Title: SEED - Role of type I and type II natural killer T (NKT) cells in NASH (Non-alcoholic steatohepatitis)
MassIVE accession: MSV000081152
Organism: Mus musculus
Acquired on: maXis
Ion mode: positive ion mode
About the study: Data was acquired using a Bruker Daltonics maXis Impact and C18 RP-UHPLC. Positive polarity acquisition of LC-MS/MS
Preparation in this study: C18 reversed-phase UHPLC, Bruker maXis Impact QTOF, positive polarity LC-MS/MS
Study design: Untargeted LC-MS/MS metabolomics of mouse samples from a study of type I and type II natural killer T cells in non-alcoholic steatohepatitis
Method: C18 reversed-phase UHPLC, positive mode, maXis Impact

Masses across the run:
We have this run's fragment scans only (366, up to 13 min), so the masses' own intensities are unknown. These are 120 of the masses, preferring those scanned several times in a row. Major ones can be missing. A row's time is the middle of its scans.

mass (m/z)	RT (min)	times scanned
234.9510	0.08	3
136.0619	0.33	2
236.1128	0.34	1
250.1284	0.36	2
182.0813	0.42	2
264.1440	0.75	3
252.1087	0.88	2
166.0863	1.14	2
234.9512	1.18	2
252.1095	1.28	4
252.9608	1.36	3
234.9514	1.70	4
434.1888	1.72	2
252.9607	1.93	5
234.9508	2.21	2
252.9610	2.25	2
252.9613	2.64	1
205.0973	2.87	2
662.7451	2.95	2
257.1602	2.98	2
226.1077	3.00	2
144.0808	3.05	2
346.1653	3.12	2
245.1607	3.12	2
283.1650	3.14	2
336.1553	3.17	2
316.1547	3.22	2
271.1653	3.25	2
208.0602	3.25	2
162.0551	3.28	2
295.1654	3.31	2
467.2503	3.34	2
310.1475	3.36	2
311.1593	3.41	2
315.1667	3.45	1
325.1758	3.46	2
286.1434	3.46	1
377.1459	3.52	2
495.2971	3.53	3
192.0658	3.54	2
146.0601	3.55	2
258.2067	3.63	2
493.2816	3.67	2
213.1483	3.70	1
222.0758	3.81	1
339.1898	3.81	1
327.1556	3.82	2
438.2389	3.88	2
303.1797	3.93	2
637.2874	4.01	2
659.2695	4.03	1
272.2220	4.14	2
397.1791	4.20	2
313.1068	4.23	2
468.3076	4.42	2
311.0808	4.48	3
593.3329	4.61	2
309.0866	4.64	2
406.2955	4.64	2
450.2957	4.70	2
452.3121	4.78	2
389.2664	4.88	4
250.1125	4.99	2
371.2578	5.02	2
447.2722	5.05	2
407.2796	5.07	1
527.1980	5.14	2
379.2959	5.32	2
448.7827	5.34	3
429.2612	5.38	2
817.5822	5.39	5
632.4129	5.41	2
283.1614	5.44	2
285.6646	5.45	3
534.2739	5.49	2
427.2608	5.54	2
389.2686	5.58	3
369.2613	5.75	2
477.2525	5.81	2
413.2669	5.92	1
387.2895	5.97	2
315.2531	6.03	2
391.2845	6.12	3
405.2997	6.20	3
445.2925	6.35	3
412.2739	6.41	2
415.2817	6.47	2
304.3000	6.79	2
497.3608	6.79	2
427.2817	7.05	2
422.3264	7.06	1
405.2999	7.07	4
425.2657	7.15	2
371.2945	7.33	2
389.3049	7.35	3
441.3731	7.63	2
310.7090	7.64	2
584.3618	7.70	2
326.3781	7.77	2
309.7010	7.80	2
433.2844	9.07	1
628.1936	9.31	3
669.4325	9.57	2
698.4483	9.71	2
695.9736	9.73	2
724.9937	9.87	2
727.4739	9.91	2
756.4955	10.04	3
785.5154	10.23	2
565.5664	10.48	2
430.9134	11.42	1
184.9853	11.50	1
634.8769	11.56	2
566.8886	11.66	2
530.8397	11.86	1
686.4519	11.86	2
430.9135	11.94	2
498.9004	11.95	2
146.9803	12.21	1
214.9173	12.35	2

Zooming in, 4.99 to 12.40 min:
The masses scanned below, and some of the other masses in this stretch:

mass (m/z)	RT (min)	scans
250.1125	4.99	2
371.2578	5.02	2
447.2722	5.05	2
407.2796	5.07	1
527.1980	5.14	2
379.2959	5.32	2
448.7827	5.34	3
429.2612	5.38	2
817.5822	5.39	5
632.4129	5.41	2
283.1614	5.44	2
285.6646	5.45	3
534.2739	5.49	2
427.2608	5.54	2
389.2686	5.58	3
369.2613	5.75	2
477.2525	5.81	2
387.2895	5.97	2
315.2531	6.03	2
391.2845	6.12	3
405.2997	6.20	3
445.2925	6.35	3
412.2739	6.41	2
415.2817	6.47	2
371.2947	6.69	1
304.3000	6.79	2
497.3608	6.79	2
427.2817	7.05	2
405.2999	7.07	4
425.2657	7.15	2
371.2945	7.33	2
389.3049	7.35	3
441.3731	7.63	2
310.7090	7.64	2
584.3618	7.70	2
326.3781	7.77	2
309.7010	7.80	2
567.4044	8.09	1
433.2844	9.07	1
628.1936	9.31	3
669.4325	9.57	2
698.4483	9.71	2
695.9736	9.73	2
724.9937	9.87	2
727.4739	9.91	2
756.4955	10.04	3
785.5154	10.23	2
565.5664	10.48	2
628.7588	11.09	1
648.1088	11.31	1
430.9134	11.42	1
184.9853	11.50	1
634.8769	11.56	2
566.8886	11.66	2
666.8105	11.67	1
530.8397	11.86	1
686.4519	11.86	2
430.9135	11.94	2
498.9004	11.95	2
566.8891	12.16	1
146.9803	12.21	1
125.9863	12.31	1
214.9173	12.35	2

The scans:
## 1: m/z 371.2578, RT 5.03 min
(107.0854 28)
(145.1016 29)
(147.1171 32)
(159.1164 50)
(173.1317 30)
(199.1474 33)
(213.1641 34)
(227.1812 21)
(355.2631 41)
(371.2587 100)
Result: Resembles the [M+H-2H2O]+ spectrum of Muricholic acid (CC(CCC(=O)O)C1CCC2C3C(O)C(O)C4CC(O)CCC4(C)C3CCC12C, m/z 373.2737); the precursor differs by -H2. (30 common, 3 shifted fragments) Ion formula C24H35O3+. The scaffold is a hypothesis.
Assigned peaks:
107.0854 = C8H11+
145.1016 = C11H13+
147.1171 = C11H15+
159.1164 = C12H15+
173.1317 = C13H17+
199.1474 = C15H19+
213.1641 = C16H21+
371.2587 = C24H35O3+ (precursor)

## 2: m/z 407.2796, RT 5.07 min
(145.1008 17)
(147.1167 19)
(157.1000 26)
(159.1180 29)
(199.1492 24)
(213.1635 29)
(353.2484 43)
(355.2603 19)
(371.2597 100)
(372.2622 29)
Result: Ion formula C24H39O5+; adduct and structure open. Confidence 1.00. Likely class: Steroids and steroid derivatives.
Possible structures for C24H38O5 [M+H]+ (probability):
3-alpha-7-beta-12-keto, CC(CCC(=O)O)C1CCC2C3C(O)CC4CC(O)CCC4(C)C3CC(=O)C12C, p=0.11
3beta,7alpha,12alpha-Trihydroxychol-5-en-24-oic Acid, CC(CCC(=O)O)C1CCC2C3C(O)C=C4CC(O)CCC4(C)C3CC(O)C12C, p=0.05
7-Ketodeoxycholic acid, CC(CCC(=O)O)C1CCC2C3C(=O)CC4CC(O)CCC4(C)C3CC(O)C12C, p=0.04
not listed, p=0.80
Assigned peaks:
145.1008 = C11H13+
147.1167 = C11H15+
199.1492 = C15H19+
213.1635 = C16H21+
353.2484 = C24H33O2+
371.2597 = C24H35O3+

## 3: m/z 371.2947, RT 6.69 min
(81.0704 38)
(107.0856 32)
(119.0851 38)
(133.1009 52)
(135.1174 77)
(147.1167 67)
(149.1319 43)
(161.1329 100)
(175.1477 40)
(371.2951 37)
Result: Ion formula C25H39O2+; adduct and structure open. Confidence 1.00. Likely class: Steroids and steroid derivatives.
Assigned peaks:
81.0704 = C6H9+
107.0856 = C8H11+
119.0851 = C9H11+
133.1009 = C10H13+
135.1174 = C10H15+
147.1167 = C11H15+
149.1319 = C11H17+
161.1329 = C12H17+
175.1477 = C13H19+
371.2951 = C25H39O2+ (precursor)

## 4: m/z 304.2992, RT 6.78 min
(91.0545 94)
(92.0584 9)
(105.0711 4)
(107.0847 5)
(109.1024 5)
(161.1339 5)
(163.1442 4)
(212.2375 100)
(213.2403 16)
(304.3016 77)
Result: Benzododecinium, CCCCCCCCCCCC[N+](C)(C)Cc1ccccc1 or a close isomer (C21H38N, [M]+). Confidence 0.95. Likely class: Benzene and substituted derivatives.
Assigned peaks:
91.0545 = C7H7+
107.0847 = C8H11+
212.2375 = C14H30N+
304.3016 = C21H38N+ (precursor)

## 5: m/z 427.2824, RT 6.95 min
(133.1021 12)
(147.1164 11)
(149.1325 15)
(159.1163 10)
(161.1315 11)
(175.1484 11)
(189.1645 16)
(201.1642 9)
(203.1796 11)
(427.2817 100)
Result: methyl (3alpha)-3-hydroxy-12-oxocholan-24-oate, COC(=O)CCC(C)C1CCC2C3CCC4CC(O)CCC4(C)C3CC(=O)C12C or a close isomer (C25H40O4, [M+Na]+). Confidence 0.91. Likely class: Steroids and steroid derivatives. Another ion of the same compound would help confirm this.
Assigned peaks:
133.1021 = C10H13+
147.1164 = C11H15+
149.1325 = C11H17+
159.1163 = C12H15+
175.1484 = C13H19+
189.1645 = C14H21+
201.1642 = C15H21+
203.1796 = C15H23+
427.2817 = C25H40NaO4+ (precursor)

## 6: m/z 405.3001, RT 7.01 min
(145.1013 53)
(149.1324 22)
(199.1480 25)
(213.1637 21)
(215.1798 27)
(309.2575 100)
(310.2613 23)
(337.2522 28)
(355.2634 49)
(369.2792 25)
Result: Elutes with scan 5, and together they fit one molecule, C25H40O4, as [M+Na]+ there and [M+H]+ here. [M+H]+, C25H40O4, COC(=O)CCC(C)C1CCC2C3CCC4CC(O)CCC4(C)C3CC(=O)C12C, methyl (3alpha)-3-hydroxy-12-oxocholan-24-oate [level 2]. Belongs to Lipids and lipid-like molecules > Steroids and steroid derivatives.
Assigned peaks:
145.1013 = C11H13+
149.1324 = C11H17+
199.1480 = C15H19+
213.1637 = C16H21+
215.1798 = C16H23+
309.2575 = C23H33+
337.2522 = C24H33O+
355.2634 = C24H35O2+
369.2792 = C25H37O2+

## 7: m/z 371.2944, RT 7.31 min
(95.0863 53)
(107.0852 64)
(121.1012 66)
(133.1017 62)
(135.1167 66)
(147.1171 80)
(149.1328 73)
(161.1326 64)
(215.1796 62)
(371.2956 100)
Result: Ion formula C25H39O2+; adduct and structure open. Confidence 1.00. Likely class: Steroids and steroid derivatives.
Assigned peaks:
95.0863 = C7H11+
107.0852 = C8H11+
121.1012 = C9H13+
133.1017 = C10H13+
135.1167 = C10H15+
147.1171 = C11H15+
149.1328 = C11H17+
161.1326 = C12H17+
215.1796 = C16H23+
371.2956 = C25H39O2+ (precursor)

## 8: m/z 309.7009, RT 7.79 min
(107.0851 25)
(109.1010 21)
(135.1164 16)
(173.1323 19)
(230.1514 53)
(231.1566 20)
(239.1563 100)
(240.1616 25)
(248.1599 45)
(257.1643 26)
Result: Fragments with one fitting formula: 109.1010 C8H13+, 107.0851 C8H11+.

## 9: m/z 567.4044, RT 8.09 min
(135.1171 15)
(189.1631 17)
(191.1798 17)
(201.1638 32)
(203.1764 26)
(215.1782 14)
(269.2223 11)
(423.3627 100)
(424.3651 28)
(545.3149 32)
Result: Best ion formula, uncertain: C36H55O5+. This scan alone may not settle the call. Confidence 0.82.
Assigned peaks:
135.1171 = C10H15+
189.1631 = C14H21+
191.1798 = C14H23+
201.1638 = C15H21+
423.3627 = C30H47O+

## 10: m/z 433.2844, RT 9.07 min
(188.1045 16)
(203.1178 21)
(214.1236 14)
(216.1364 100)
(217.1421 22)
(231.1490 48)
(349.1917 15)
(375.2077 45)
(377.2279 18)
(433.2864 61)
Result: Ion formula C28H37N2O2+; adduct and structure open. This scan alone may not settle the call.

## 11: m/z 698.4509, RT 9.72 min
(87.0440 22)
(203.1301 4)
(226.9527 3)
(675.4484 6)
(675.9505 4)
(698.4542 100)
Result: Reads as siloxane background ion. This scan alone may not settle the call. Confidence 0.88.

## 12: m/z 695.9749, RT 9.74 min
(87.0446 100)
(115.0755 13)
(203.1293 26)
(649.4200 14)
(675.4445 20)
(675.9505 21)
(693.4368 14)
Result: Fragments with one fitting formula: 115.0755 C6H11O2+, 87.0446 C4H7O2+.

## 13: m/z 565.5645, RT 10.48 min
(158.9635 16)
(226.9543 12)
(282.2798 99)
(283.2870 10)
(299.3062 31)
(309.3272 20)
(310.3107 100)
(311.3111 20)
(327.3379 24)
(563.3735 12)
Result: Likely N-[2-(hexadecanoylamino)ethyl]octadecanamide, CCCCCCCCCCCCCCCCCC(=O)NCCNC(=O)CCCCCCCCCCCCCCC or a close isomer (C36H72N2O2, [M+H]+). Confidence 0.72.
Assigned peaks:
282.2798 = C18H36NO+
299.3062 = C18H39N2O+
309.3272 = C20H41N2+
310.3107 = C20H40NO+
327.3379 = C20H43N2O+

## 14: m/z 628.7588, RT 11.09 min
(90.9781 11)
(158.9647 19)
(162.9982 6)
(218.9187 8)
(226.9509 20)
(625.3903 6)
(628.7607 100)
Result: Reads as inorganic or metal-containing ion. Confidence 0.80.

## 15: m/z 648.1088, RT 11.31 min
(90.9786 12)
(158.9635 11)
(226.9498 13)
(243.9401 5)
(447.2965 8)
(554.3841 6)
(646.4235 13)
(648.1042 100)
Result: Reads as inorganic or metal-containing ion. Confidence 0.80.

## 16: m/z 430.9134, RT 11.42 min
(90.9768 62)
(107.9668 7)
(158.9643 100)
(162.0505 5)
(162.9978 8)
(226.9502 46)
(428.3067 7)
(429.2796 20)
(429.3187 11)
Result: Reads as salt cluster ion. Confidence 0.84.

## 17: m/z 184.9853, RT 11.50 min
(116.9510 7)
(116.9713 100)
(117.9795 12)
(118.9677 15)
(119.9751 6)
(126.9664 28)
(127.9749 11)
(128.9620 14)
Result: Reads as inorganic or metal-containing ion. Confidence 0.80.

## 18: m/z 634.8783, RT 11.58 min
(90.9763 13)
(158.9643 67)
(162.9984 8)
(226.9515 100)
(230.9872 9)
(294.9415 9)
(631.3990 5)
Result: Reads as salt cluster ion. Confidence 0.80.

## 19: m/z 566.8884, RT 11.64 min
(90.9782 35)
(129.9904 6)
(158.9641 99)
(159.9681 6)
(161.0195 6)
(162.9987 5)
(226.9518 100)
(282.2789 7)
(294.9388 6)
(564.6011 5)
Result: Reads as salt cluster ion. Confidence 0.80.

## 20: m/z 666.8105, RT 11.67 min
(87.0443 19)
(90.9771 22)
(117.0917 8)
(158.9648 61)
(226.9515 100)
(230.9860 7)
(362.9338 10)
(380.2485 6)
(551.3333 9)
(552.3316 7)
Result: Reads as inorganic or metal-containing ion. Confidence 0.80.

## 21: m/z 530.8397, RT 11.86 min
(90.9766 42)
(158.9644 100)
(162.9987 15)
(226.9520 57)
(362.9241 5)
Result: Probably not a sample metabolite as such: salt cluster ion, C5H9O12Cl2Na7K+. Confidence 0.85.

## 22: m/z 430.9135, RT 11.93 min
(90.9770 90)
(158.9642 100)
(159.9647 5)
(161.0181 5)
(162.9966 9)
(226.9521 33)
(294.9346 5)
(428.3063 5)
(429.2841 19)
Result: Reads as salt cluster ion. Confidence 0.84.

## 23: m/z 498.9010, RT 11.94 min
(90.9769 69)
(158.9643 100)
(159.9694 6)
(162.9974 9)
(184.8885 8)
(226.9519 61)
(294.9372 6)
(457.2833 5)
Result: Reads as salt cluster ion. Confidence 0.96.

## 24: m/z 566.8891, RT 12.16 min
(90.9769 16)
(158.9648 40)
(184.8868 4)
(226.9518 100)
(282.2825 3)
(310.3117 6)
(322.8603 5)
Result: Reads as salt cluster ion. Confidence 0.80.

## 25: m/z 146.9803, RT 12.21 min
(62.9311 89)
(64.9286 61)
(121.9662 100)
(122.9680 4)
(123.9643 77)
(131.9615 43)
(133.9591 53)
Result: Reads as inorganic or metal-containing ion. Confidence 0.80.

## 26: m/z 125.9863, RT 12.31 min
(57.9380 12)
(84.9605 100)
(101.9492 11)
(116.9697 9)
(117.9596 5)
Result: Reads as inorganic or metal-containing ion. Confidence 0.65.

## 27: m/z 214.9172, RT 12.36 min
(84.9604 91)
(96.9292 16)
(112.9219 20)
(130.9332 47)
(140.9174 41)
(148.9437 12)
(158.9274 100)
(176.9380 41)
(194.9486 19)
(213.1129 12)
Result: Reads as inorganic or metal-containing ion. Confidence 0.80.

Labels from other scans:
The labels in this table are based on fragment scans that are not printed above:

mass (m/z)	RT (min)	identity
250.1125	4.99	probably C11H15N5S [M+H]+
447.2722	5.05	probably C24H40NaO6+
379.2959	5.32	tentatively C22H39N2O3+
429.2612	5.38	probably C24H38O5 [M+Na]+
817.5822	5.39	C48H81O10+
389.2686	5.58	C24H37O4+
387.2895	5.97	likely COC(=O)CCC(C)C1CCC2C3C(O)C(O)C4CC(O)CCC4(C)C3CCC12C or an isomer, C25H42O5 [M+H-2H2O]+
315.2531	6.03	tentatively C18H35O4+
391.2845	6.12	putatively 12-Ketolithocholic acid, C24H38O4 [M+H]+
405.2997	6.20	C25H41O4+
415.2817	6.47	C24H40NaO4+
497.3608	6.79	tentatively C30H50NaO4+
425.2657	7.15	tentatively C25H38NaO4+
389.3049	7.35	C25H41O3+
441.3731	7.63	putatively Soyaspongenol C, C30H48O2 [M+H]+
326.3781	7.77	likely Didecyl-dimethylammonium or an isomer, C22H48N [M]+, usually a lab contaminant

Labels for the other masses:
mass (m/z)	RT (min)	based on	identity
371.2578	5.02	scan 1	C24H35O3+
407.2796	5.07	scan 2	C24H39O5+
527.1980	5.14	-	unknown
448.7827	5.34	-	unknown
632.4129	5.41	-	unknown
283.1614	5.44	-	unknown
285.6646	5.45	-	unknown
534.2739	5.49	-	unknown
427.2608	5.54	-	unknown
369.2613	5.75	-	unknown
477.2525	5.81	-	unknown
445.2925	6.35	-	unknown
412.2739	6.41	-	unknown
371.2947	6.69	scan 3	C25H39O2+
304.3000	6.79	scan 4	Benzododecinium or an isomer, C21H38N [M]+, usually a lab contaminant
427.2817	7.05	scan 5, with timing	probably [M+Na]+ of the molecule that gives 405.2999 (C25H40O4)
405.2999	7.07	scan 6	putatively methyl (3alpha)-3-hydroxy-12-oxocholan-24-oate, C25H40O4 [M+H]+
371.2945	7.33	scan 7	C25H39O2+
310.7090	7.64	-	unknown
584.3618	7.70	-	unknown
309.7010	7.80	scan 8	unknown
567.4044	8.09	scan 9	tentatively C36H55O5+
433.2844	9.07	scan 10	probably C28H37N2O2+
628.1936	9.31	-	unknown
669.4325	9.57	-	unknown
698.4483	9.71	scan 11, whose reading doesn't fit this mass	unknown
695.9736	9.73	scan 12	unknown
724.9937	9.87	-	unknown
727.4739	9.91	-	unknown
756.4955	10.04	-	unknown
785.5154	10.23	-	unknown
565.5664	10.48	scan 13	likely N-[2-(hexadecanoylamino)ethyl]octadecanamide or an isomer, C36H72N2O2 [M+H]+, usually a lab contaminant
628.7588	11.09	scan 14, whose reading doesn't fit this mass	unknown
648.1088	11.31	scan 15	probably an inorganic or metal-containing ion
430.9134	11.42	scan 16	probably a salt cluster ion
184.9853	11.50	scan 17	probably an inorganic or metal-containing ion
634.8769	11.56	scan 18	probably a salt cluster ion
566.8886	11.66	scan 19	probably a salt cluster ion
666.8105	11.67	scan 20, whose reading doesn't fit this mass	unknown
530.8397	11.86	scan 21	probably a salt cluster ion
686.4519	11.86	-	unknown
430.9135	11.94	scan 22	probably a salt cluster ion
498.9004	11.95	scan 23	probably a salt cluster ion
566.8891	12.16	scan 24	probably a salt cluster ion
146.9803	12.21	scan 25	probably an inorganic or metal-containing ion
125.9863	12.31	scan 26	probably an inorganic or metal-containing ion
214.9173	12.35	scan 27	probably an inorganic or metal-containing ion

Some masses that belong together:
- At 7.07 min, 2 masses probably come from one molecule, putatively methyl (3alpha)-3-hydroxy-12-oxocholan-24-oate (C25H40O4): 405.2999 [M+H]+ and 427.2817 [M+Na]+.